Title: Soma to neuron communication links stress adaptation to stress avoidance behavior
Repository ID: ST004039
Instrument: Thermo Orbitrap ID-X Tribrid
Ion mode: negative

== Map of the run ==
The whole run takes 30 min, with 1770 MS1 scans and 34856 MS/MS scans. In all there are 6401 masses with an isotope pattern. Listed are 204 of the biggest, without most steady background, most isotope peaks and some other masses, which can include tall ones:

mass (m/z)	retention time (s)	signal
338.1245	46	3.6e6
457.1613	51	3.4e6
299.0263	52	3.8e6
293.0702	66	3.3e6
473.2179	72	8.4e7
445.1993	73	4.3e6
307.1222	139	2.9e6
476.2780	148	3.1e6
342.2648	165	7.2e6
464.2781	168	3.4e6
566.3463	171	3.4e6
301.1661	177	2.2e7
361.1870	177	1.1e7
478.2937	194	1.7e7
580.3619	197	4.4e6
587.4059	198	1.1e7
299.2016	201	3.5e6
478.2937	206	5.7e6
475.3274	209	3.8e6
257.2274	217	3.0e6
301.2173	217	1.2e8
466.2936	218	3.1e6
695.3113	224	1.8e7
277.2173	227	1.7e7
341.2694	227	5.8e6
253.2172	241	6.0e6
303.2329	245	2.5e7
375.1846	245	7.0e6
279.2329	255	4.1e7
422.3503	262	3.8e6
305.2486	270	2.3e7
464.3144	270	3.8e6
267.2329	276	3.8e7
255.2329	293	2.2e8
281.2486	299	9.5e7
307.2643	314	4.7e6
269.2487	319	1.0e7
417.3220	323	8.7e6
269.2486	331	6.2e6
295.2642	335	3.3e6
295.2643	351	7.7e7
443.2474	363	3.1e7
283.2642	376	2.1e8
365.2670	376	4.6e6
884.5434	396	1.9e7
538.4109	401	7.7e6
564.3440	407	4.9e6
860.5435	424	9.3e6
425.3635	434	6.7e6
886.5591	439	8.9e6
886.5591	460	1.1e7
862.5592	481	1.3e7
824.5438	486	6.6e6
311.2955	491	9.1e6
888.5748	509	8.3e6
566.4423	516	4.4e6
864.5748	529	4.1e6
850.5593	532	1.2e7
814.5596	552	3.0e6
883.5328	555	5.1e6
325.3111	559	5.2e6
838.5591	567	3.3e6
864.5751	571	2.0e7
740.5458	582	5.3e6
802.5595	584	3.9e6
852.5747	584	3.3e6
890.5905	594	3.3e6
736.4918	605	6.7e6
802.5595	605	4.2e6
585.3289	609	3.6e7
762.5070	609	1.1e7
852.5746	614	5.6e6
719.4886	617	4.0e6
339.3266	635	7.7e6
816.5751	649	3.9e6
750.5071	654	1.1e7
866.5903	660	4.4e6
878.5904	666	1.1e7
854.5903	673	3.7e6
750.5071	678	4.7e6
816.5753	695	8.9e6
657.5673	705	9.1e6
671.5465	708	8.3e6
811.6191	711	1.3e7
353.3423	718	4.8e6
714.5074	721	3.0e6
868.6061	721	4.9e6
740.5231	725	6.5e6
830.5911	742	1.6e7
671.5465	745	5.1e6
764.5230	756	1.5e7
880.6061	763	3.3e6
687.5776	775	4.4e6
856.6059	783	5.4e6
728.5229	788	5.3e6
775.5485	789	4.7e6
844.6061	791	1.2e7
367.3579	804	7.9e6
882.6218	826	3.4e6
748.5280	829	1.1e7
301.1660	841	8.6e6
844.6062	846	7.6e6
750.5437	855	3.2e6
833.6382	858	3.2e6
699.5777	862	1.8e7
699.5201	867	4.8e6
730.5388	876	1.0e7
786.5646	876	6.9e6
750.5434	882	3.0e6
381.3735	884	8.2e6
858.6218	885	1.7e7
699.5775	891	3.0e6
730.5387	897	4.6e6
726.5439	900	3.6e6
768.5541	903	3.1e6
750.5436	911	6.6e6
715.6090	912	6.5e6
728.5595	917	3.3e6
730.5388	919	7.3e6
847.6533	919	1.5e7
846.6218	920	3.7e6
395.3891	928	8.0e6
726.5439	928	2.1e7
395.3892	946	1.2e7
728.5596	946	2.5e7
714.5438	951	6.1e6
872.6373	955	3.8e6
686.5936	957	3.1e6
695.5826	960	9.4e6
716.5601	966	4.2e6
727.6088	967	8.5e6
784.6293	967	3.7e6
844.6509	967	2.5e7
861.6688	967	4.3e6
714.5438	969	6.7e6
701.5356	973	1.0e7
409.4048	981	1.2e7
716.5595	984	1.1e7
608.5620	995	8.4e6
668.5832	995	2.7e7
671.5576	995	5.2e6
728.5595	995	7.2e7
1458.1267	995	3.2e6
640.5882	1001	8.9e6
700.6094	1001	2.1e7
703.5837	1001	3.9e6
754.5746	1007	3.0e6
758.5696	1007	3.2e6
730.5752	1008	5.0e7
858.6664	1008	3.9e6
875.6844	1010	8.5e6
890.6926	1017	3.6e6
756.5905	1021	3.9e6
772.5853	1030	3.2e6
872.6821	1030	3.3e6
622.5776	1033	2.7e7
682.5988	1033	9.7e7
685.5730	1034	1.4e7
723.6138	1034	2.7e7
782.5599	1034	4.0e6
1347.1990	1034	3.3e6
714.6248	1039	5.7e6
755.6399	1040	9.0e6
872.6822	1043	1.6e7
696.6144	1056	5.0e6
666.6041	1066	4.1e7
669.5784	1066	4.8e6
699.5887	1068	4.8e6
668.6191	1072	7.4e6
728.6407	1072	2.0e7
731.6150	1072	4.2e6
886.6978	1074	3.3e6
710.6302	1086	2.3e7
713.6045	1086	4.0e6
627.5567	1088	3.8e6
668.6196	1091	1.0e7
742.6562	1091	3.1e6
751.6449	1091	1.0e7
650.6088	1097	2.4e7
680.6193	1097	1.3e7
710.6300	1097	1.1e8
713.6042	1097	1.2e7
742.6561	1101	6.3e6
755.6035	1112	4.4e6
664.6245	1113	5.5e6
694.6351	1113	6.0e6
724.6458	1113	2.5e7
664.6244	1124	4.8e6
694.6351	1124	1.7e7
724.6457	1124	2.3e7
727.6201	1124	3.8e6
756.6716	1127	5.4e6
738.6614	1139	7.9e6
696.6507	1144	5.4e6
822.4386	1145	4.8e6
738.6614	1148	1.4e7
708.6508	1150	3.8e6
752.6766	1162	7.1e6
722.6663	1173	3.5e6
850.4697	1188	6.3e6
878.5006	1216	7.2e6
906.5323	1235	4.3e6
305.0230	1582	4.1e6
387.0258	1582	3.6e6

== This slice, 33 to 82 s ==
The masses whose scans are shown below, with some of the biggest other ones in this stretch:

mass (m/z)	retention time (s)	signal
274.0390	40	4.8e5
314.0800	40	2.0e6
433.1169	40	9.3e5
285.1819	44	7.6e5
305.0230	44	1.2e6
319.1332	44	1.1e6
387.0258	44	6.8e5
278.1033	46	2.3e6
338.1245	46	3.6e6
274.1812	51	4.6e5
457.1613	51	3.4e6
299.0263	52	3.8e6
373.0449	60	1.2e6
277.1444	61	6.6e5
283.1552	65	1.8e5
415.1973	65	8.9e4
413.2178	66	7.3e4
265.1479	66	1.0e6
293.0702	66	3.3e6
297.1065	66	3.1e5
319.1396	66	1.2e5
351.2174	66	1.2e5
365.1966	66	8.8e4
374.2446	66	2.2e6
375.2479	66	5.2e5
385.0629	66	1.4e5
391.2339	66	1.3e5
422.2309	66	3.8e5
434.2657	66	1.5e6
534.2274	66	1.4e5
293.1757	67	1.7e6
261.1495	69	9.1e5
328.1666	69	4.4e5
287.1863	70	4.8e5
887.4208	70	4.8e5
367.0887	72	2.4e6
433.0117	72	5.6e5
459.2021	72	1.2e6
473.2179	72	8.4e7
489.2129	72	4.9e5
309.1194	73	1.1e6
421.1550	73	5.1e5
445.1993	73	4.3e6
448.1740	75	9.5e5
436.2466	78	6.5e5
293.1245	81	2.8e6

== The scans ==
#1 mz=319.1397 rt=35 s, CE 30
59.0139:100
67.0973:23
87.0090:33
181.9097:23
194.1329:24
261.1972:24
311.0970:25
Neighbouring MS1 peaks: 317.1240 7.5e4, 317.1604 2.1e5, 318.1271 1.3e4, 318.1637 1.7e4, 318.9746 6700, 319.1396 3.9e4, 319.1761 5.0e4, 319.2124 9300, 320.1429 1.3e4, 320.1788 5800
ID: Best ion formula, uncertain: C14H23O8-. The spectrum may be mixed.
Fragment ions:
- 87.0090: C3H3O3-
- 59.0139: C2H3O2-

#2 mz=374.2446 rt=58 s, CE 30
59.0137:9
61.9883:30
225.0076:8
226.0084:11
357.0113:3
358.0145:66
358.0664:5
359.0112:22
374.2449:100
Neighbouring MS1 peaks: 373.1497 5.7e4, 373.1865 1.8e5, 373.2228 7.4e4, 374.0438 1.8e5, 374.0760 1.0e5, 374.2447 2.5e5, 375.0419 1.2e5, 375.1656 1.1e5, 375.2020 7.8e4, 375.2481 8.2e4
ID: Probably not a sample metabolite as such: magnesium adduct ion, MgC17H38N2O3S-. The spectrum may be mixed.

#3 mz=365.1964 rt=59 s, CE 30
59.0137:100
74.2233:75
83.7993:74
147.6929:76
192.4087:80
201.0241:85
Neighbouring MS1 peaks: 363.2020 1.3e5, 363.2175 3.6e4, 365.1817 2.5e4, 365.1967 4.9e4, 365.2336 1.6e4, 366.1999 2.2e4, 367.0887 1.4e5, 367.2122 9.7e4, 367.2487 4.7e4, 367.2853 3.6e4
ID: Best ion formula, uncertain: C20H29O6-. Some main peaks are unassigned, so the spectrum may be mixed.

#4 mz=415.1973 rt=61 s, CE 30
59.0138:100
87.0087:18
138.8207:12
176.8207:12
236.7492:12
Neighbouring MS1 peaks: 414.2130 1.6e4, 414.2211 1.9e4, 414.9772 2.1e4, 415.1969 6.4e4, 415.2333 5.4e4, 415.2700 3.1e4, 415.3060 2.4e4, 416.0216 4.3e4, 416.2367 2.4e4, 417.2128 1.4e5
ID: Best ion formula, uncertain: C20H31O9-. The spectrum may be mixed.
Fragment ions:
- 87.0087: C3H3O3-
- 59.0138: C2H3O2-

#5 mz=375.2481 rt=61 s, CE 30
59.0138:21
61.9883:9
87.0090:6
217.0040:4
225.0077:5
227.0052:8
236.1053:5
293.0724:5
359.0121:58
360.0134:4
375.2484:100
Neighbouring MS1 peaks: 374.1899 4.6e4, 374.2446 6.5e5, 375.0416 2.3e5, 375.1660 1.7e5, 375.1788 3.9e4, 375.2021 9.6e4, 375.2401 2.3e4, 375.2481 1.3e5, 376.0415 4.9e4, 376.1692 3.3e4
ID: Not annotated. The spectrum may be mixed.

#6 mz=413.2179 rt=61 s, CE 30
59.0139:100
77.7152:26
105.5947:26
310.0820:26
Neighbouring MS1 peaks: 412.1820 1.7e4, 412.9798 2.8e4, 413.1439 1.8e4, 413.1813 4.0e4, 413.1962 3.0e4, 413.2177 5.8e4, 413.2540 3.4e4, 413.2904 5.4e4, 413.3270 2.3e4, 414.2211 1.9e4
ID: Best ion formula, uncertain: C21H33O8-. This scan alone may not settle the call. The spectrum may be mixed.
Fragment ions:
- 59.0139: C2H3O2-

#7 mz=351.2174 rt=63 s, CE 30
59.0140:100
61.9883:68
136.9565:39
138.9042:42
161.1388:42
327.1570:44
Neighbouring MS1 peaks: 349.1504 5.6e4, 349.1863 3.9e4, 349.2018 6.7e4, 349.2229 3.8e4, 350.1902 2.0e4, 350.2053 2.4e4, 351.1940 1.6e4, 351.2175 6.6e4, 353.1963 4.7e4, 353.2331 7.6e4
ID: Best ion formula, uncertain: C20H31O5-. Some main peaks are unassigned, so the spectrum may be mixed.

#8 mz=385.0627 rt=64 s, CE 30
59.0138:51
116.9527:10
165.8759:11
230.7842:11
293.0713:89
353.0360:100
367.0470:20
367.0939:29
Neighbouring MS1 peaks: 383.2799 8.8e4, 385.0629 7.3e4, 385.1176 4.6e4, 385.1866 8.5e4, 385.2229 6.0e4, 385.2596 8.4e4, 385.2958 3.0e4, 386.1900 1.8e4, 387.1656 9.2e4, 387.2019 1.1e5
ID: Precursor loses CH4O to 353.0360. The spectrum may be mixed.

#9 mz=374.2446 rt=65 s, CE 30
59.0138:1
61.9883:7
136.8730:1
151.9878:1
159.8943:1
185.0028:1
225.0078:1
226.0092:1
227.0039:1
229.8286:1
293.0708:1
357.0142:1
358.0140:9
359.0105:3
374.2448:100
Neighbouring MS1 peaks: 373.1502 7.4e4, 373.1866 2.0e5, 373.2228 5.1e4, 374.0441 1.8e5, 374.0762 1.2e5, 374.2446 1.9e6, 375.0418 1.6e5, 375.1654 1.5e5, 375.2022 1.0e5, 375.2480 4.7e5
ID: Probably not a sample metabolite as such: magnesium adduct ion, MgC17H38N2O3S-.

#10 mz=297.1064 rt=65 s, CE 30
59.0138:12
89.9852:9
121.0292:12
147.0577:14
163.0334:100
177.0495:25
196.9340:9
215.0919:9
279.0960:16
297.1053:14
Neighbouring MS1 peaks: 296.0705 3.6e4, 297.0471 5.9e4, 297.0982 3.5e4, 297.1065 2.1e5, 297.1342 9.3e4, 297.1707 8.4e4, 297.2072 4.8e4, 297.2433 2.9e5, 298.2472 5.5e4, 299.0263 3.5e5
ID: Candidate ion formulas, none certain: C17H17N2OS- 0.69. The first would be C17H18N2OS as [M-H]-. If C17H17N2OS-: assigned ions: 279.0960 C17H15N2S-, 177.0495 C9H9N2S-, 163.0334 C8H7N2S-. The spectrum may be mixed.

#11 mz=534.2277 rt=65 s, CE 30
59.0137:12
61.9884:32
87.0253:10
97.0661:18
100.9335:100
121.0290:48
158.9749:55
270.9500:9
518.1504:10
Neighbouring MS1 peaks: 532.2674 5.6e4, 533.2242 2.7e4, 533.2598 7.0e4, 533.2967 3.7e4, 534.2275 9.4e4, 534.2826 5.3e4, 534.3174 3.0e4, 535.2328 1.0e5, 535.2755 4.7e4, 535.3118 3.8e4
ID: No annotation.

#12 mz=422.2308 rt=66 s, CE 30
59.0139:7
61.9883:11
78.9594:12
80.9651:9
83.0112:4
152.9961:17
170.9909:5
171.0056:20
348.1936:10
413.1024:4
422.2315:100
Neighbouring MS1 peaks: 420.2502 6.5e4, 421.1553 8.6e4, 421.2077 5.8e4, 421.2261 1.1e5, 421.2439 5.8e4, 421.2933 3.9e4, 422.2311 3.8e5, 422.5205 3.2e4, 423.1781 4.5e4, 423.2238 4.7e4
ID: Best ion formula, uncertain: C19H37NO7P-.
Fragment ions:
- 422.2315: C19H37NO7P- (precursor)
- 348.1936: C16H31NO5P- loss of C3H6O2
- 171.0056: C3H8O6P-
- 152.9961: C3H6O5P-
- 78.9594: O3P-
- 59.0139: C2H3O2-

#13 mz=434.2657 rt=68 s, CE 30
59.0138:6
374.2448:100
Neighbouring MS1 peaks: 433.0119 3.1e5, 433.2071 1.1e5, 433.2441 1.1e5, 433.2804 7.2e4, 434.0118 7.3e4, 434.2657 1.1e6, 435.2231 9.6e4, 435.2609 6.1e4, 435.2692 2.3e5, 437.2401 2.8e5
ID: C23H36N3O5-; most likely C21H33N3O3 as [M+CH3COO]-. No structure assigned. Class: Benzene and substituted derivatives.
Structure candidates for C21H33N3O3 [M+CH3COO]-, most likely first:
- CC(C)(C)C(=O)Nc1cc(NC(=O)C(C)(C)C)cc(NC(=O)C(C)(C)C)c1, p=0.49
- N-[3,5-bis(3-methylbutanoylamino)phenyl]-3-methylbutanamide, CC(C)CC(=O)Nc1cc(NC(=O)CC(C)C)cc(NC(=O)CC(C)C)c1, p=0.04
- not listed, p=0.47
Fragment ions:
- 374.2448: C21H32N3O3- loss of C2H4O2
- 59.0138: C2H3O2-

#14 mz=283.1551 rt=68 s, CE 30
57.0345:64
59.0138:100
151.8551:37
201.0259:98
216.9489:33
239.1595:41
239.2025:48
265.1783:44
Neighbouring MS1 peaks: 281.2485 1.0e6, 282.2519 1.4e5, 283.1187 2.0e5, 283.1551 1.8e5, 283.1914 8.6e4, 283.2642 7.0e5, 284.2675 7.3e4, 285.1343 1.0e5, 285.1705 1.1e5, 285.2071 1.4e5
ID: Best ion formula, uncertain: C15H23O5-. This scan alone may not settle the call. The spectrum may be mixed.

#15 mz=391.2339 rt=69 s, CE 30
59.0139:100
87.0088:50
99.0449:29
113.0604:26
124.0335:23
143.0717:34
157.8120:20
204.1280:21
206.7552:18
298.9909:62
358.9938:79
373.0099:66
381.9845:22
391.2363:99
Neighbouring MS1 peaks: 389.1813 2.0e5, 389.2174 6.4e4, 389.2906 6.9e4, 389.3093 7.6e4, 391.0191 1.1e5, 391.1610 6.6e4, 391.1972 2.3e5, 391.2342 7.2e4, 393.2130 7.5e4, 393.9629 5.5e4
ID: No annotation. The spectrum may be mixed.

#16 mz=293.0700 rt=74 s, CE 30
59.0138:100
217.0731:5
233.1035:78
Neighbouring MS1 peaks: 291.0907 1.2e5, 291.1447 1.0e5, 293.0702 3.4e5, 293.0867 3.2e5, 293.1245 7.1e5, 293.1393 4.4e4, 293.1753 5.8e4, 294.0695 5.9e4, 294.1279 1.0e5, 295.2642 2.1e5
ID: Candidate ion formulas, none certain: C11H17O7S- 0.75. The first would be C11H18O7S as [M-H]-. If C11H17O7S-: peaks explained: 233.1035 C10H17O6-, 59.0138 C2H3O2-. The spectrum may be mixed.

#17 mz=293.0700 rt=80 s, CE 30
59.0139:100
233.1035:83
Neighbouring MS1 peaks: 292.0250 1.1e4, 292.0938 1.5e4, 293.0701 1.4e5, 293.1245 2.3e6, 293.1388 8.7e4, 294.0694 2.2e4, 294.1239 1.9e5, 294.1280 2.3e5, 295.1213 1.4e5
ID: Candidate ion formulas, none certain: C11H17O7S- 0.79. The first would be C11H18O7S as [M-H]-. If C11H17O7S-: fragment formulas: 233.1035 C10H17O6-, 59.0139 C2H3O2-. The spectrum may be mixed.

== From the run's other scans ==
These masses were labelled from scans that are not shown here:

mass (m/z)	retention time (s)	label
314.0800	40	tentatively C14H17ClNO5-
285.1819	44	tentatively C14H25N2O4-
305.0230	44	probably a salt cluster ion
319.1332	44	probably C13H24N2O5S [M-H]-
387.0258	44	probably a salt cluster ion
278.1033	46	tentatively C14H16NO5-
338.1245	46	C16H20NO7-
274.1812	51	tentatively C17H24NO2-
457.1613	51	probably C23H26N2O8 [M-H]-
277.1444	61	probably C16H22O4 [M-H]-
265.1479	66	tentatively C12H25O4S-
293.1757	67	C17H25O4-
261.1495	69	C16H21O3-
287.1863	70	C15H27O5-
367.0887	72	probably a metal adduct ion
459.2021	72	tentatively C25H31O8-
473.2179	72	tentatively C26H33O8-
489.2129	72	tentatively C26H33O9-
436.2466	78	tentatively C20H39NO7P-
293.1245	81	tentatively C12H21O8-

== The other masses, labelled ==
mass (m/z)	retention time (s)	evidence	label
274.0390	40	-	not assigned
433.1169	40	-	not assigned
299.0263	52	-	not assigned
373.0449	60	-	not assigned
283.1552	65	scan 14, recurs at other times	tentatively C15H23O5- (the spectrum may be mixed) (perhaps background, or a peak's tail)
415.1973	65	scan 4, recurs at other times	tentatively C20H31O9- (the spectrum may be mixed) (perhaps background, or a peak's tail)
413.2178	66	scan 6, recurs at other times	tentatively C21H33O8- (the spectrum may be mixed) (perhaps background, or a peak's tail)
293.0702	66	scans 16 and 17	not assigned
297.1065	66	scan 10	not assigned
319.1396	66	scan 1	tentatively C14H23O8- (the spectrum may be mixed)
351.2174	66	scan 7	tentatively C20H31O5- (the spectrum may be mixed)
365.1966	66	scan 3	tentatively C20H29O6- (the spectrum may be mixed)
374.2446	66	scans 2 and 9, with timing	probably [M-H]- of the molecule that gives 434.2657 (C21H33N3O3)
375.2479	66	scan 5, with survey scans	probably an isotope peak of 374.2446
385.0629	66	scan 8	not assigned
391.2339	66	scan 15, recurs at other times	not assigned (perhaps background, or a peak's tail)
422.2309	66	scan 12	tentatively C19H37NO7P-
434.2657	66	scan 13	probably C21H33N3O3 [M+CH3COO]-
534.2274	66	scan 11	not assigned
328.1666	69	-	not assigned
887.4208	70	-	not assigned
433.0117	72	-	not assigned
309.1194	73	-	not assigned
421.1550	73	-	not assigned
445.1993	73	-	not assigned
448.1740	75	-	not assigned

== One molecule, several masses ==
- At 66 s, 2 masses probably come from one molecule, C21H33N3O3: 434.2657 [M+CH3COO]- and 374.2446 [M-H]-.